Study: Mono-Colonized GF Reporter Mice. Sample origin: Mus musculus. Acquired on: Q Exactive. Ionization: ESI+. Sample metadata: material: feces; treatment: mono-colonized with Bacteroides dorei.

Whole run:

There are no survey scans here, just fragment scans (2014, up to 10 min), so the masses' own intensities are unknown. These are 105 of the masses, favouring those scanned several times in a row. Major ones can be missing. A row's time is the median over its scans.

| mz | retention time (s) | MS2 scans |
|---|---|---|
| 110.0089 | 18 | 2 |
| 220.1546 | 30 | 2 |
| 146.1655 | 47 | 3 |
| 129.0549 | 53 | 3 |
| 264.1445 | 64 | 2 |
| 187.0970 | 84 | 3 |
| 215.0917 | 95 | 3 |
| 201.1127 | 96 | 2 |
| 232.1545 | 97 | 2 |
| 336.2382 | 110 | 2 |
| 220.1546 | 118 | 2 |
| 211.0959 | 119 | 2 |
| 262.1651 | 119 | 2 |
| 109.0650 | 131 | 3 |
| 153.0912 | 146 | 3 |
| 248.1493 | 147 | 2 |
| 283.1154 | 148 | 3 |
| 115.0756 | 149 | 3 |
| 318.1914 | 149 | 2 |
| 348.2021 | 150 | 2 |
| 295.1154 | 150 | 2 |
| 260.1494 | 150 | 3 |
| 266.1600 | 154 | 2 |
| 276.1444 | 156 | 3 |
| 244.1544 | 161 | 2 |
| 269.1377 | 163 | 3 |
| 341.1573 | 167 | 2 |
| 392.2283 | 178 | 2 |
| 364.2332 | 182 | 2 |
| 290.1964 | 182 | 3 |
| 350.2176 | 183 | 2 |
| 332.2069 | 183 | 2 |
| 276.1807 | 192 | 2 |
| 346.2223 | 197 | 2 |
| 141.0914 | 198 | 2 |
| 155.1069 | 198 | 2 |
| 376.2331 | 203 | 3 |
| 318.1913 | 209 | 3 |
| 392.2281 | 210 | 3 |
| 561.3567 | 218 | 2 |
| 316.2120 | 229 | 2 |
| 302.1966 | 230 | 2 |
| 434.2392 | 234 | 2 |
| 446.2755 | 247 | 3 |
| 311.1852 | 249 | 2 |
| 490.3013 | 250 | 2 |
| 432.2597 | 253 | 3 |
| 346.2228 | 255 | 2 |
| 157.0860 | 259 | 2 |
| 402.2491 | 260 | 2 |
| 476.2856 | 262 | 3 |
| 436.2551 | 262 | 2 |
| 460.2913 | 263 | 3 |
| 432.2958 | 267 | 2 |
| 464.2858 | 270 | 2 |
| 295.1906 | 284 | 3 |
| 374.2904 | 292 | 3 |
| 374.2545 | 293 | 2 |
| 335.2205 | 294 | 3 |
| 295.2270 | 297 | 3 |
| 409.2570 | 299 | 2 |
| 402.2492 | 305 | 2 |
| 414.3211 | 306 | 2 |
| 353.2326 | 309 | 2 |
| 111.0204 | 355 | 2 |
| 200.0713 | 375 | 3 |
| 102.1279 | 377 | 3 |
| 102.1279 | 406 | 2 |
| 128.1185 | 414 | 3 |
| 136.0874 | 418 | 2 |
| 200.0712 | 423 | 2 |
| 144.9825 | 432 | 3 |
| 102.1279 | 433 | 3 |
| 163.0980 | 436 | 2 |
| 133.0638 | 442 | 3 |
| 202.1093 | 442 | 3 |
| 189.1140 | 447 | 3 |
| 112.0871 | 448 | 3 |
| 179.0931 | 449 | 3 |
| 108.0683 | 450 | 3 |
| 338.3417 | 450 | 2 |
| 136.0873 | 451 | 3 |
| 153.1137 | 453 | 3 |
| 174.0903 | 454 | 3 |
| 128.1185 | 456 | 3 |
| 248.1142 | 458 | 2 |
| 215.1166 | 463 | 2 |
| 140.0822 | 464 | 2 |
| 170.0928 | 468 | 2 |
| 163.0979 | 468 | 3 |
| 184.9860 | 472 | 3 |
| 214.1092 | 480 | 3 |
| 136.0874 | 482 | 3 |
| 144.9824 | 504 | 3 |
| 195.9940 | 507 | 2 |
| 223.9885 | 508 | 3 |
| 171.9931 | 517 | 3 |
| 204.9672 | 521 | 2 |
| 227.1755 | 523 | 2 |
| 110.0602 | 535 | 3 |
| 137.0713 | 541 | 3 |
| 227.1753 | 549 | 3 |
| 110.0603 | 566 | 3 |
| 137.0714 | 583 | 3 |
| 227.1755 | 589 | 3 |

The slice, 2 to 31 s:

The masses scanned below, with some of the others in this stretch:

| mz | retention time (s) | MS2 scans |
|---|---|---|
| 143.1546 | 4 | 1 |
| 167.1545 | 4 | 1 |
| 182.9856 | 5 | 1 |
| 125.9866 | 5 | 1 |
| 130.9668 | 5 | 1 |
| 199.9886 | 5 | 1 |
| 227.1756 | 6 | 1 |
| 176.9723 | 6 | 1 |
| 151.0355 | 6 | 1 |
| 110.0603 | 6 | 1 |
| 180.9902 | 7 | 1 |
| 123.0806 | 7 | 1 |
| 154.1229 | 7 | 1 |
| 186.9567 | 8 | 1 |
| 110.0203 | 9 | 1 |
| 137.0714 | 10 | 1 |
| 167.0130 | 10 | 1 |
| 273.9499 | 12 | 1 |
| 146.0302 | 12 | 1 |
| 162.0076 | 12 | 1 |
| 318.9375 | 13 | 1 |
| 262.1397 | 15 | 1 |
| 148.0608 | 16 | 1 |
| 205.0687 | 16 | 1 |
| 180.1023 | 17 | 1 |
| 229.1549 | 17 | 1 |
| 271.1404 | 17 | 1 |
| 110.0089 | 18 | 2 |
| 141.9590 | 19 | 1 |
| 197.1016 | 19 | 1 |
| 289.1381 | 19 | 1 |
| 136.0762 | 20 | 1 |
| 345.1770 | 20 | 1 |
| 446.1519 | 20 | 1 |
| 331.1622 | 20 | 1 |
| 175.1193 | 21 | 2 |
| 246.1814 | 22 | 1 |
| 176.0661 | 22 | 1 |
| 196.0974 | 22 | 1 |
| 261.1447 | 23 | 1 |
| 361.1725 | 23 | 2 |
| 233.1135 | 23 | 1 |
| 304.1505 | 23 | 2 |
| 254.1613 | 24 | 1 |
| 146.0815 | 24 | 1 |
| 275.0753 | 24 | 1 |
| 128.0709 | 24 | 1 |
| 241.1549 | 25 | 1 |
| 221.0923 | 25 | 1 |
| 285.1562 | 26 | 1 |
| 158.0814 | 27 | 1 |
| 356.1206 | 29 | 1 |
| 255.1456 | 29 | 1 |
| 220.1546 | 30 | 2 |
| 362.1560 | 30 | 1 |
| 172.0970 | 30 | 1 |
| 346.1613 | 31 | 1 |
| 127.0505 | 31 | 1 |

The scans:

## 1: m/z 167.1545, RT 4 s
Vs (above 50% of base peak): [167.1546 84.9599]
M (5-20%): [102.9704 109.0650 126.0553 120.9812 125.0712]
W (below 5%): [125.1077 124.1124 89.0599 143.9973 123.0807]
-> Best ion formula, uncertain: C10H19N2+. This spectrum alone may not be enough to confirm it.

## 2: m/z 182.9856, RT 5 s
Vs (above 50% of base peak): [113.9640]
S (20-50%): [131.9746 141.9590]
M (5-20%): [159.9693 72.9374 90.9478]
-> Likely inorganic or metal-containing ion.

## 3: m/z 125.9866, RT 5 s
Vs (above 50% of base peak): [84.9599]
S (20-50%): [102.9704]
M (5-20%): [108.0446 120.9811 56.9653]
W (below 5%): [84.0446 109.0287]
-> Reads as calcium adduct ion (CaC3H4NO2+).

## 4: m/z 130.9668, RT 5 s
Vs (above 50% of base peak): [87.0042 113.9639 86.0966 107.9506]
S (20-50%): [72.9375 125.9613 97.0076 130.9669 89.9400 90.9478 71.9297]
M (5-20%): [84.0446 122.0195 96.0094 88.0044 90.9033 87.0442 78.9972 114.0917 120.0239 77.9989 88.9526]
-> Reads as iron adduct ion (FeC2H5NO2+).

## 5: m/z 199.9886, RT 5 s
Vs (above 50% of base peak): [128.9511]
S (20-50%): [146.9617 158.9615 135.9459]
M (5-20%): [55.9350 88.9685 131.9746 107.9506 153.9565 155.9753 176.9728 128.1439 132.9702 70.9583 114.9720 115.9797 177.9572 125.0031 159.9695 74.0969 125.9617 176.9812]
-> Likely inorganic or metal-containing ion.

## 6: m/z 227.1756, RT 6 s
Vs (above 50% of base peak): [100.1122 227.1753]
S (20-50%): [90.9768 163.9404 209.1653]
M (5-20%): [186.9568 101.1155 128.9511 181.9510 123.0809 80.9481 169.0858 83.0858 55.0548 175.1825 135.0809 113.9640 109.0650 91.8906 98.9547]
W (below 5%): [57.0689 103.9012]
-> Best ion formula, uncertain: C12H23N2O2+.
Peak assignments: 227.1753 = C12H23N2O2+ precursor; 209.1653 = C12H21N2O+; 135.0809 = C9H11O+; 109.0650 = C7H9O+; 100.1122 = C6H14N+; 83.0858 = C6H11+; 55.0548 = C4H7+
Candidates for C12H22N2O2 [M+H]+, with the chance of each: 1,8-diazacyclotetradecane-2,7-dione, O=C1CCCCC(=O)NCCCCCCN1: 0.24; other: 0.76

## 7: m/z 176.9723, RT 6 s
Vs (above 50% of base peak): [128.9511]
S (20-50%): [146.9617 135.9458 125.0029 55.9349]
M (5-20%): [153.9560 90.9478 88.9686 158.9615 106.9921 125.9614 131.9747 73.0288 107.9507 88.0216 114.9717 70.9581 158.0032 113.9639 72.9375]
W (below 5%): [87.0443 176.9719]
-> Likely inorganic or metal-containing ion.

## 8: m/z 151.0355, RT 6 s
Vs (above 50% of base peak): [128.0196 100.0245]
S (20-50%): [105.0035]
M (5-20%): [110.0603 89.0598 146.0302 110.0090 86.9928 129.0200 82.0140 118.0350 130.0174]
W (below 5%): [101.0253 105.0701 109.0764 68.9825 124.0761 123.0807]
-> Reads as magnesium adduct ion (MgC5H7N2O2+).

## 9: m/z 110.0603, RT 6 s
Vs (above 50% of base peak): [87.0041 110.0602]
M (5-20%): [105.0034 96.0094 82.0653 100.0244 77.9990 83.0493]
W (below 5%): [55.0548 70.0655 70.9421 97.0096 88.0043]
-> Composition C6H8NO+; not identified further. A better scan would help confirm this. Much of the strong signal is not assigned to this ion.

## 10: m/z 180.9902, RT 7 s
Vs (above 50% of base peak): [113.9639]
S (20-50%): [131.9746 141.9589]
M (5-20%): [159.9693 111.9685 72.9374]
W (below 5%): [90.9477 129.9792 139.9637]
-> Likely inorganic or metal-containing ion.

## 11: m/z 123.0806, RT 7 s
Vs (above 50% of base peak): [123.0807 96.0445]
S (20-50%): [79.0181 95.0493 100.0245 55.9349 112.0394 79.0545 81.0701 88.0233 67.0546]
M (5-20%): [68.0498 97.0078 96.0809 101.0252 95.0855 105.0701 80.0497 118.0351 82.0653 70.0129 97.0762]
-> Ion C8H11O+, likely [M+H]+ of C8H10O; structure open.

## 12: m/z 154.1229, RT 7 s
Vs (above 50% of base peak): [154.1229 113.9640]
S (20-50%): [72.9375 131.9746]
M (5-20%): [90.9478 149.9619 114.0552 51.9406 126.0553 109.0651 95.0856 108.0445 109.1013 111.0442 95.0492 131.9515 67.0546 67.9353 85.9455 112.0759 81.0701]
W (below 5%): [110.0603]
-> Best ion formula, uncertain: C9H16NO+. A better scan would help confirm this. Much of the strong signal is not assigned to this ion.

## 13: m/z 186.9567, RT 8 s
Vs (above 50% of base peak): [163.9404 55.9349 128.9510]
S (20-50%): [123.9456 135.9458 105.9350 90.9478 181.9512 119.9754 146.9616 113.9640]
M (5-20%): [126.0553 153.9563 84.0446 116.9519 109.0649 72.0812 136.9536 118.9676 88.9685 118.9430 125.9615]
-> Likely inorganic or metal-containing ion.

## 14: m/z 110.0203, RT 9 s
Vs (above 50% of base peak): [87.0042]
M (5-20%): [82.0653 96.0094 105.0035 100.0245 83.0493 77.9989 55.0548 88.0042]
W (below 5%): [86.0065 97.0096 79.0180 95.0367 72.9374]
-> Likely inorganic or metal-containing ion.

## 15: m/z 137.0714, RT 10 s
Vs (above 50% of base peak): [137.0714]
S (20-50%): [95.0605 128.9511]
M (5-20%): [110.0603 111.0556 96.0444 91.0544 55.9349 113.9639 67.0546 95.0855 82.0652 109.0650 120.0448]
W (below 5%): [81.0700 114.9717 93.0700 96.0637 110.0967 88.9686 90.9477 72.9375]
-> Best ion formula, uncertain: C7H9N2O+.
Peak assignments: 137.0714 = C7H9N2O+ precursor; 120.0448 = C7H6NO+; 111.0556 = C5H7N2O+; 110.0603 = C6H8NO+; 96.0444 = C5H6NO+; 95.0605 = C5H7N2+; 82.0652 = C5H8N+; 81.0700 = C6H9+; 67.0546 = C5H7+

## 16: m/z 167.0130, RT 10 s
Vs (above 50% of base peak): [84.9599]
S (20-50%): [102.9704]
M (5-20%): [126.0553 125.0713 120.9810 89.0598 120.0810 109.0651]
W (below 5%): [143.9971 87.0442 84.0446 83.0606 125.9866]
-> Reads as calcium adduct ion (CaC5H7N2O2+).

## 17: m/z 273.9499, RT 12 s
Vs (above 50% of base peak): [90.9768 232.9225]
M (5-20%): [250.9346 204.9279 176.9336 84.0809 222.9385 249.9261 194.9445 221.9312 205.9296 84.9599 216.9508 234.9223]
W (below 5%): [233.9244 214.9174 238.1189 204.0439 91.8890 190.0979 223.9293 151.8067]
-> Likely inorganic or metal-containing ion.

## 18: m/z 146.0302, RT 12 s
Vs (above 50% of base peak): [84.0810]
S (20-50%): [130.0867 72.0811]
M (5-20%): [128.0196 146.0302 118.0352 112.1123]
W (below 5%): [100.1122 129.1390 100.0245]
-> Reads as magnesium adduct ion (MgC3H8NO4+).

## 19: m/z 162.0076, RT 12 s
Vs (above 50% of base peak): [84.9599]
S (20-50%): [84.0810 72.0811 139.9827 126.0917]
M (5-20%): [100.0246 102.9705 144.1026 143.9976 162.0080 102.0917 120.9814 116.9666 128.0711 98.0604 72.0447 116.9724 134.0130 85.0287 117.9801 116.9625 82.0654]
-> Likely inorganic or metal-containing ion. A better scan would help confirm this.

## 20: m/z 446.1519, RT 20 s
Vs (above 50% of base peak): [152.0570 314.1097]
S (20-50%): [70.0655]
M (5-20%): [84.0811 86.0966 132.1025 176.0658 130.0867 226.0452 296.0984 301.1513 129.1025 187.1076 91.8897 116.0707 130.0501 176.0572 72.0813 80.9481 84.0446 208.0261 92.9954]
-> Precursor loses C5H8O4 to 314.1097. Low-mass fragments fit 132.1025 C6H14NO2+, 130.0867 C6H12NO2+, 130.0501 C5H8NO3+, 129.1025 C6H13N2O+, 116.0707 C5H10NO2+, 86.0966 C5H12N+, 84.0811 C5H10N+, 84.0446 C4H6NO+, 72.0813 C4H10N+, 70.0655 C4H8N+. Often a marker: 84.0811 (lysine or pipecolate immonium), 70.0655 (proline immonium); isomers are possible. Candidate ion formulas, none certain: C16H24N5O10+, score 0.29.

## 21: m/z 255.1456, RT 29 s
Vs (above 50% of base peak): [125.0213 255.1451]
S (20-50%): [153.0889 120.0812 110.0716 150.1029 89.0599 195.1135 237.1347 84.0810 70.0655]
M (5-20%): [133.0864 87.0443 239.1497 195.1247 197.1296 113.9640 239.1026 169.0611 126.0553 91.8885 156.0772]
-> Ion C11H19N4O3+, likely [M+H]+ of C11H18N4O3; structure open. A better scan would help confirm this.
Peak assignments: 255.1451 = C11H19N4O3+ precursor; 237.1347 = C11H17N4O2+; 197.1296 = C10H17N2O2+; 195.1247 = C9H15N4O+; 195.1135 = C10H15N2O2+; 169.0611 = C7H9N2O3+; 156.0772 = C6H10N3O2+; 150.1029 = C8H12N3+; 126.0553 = C6H8NO2+; 125.0213 = C4H3N3O2+•; 120.0812 = C8H10N+; 110.0716 = C5H8N3+; 87.0443 = C4H7O2+; 84.0810 = C5H10N+; 70.0655 = C4H8N+

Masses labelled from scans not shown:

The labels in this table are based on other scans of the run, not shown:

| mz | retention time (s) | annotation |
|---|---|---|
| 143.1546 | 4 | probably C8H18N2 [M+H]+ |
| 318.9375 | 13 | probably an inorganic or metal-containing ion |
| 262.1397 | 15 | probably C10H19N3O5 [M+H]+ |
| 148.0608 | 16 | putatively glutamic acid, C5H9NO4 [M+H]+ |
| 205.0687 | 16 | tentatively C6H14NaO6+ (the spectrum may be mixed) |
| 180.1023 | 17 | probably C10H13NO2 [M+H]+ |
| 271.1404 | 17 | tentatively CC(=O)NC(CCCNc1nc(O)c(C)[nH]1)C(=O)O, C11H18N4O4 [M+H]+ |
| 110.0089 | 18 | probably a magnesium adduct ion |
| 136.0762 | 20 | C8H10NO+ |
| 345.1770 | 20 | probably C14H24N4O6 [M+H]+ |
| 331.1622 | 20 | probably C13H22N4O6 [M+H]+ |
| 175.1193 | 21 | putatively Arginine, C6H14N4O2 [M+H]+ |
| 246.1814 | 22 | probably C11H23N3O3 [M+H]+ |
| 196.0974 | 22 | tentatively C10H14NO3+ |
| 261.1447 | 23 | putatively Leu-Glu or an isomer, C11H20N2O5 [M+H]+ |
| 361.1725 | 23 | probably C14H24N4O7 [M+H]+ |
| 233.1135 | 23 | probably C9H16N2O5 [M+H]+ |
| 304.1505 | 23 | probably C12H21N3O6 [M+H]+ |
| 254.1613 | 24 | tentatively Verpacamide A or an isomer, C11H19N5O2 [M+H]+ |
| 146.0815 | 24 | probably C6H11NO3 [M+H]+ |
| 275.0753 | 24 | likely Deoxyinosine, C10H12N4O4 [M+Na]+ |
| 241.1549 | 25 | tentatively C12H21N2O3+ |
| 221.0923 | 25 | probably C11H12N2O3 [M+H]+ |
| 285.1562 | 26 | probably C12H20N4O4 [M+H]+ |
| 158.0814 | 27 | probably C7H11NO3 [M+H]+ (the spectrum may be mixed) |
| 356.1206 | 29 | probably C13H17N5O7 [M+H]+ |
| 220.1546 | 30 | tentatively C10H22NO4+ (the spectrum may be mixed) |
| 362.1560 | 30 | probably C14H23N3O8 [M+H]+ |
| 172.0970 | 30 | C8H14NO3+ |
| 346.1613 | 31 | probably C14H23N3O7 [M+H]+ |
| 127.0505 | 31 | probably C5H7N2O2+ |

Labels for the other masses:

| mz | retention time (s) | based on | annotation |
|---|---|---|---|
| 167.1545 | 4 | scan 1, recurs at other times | tentatively C10H19N2+ (perhaps background, or a peak's tail) |
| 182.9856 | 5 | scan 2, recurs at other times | probably an inorganic or metal-containing ion (perhaps background, or a peak's tail) |
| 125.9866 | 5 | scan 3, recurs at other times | probably a calcium adduct ion (perhaps background, or a peak's tail) |
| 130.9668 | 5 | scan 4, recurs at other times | probably an iron adduct ion (perhaps background, or a peak's tail) |
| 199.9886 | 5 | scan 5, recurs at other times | probably an inorganic or metal-containing ion (perhaps background, or a peak's tail) |
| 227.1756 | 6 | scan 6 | tentatively C12H23N2O2+ |
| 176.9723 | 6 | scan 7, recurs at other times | probably an inorganic or metal-containing ion (perhaps background, or a peak's tail) |
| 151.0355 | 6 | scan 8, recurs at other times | probably a magnesium adduct ion (perhaps background, or a peak's tail) |
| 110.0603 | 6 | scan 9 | probably C6H8NO+ (the spectrum may be mixed) |
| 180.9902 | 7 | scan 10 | probably an inorganic or metal-containing ion |
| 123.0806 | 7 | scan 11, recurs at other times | probably C8H10O [M+H]+ (perhaps background, or a peak's tail) |
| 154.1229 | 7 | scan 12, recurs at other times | tentatively C9H16NO+ (the spectrum may be mixed) (perhaps background, or a peak's tail) |
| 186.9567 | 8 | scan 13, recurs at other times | probably an inorganic or metal-containing ion (perhaps background, or a peak's tail) |
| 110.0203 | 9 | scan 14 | probably an inorganic or metal-containing ion |
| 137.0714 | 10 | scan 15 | tentatively C7H9N2O+ |
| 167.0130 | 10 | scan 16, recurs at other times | probably a calcium adduct ion (perhaps background, or a peak's tail) |
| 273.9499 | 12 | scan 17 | probably an inorganic or metal-containing ion |
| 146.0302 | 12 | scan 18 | probably a magnesium adduct ion |
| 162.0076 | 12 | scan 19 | probably an inorganic or metal-containing ion |
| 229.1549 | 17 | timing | probably [M+H-NH3]+ of the molecule that gives 246.1814 (C11H23N3O3) |
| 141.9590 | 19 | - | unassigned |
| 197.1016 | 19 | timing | probably [M+Na]+ of the molecule that gives 175.1193 (putatively Arginine) |
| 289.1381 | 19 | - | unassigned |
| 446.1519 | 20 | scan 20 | unassigned |
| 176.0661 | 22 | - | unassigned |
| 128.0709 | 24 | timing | probably [M+H-H2O]+ of the molecule that gives 146.0815 (C6H11NO3) |
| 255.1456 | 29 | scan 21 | probably C11H18N4O3 [M+H]+ |

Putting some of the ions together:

- At 21 s, 2 masses probably come from one molecule, putatively Arginine (C6H14N4O2): 175.1193 [M+H]+ and 197.1016 [M+Na]+.
- At 22 s, 2 masses probably come from one molecule, C11H23N3O3: 246.1814 [M+H]+ and 229.1549 [M+H-NH3]+.
- At 24 s, 2 masses probably come from one molecule, C6H11NO3: 146.0815 [M+H]+ and 128.0709 [M+H-H2O]+.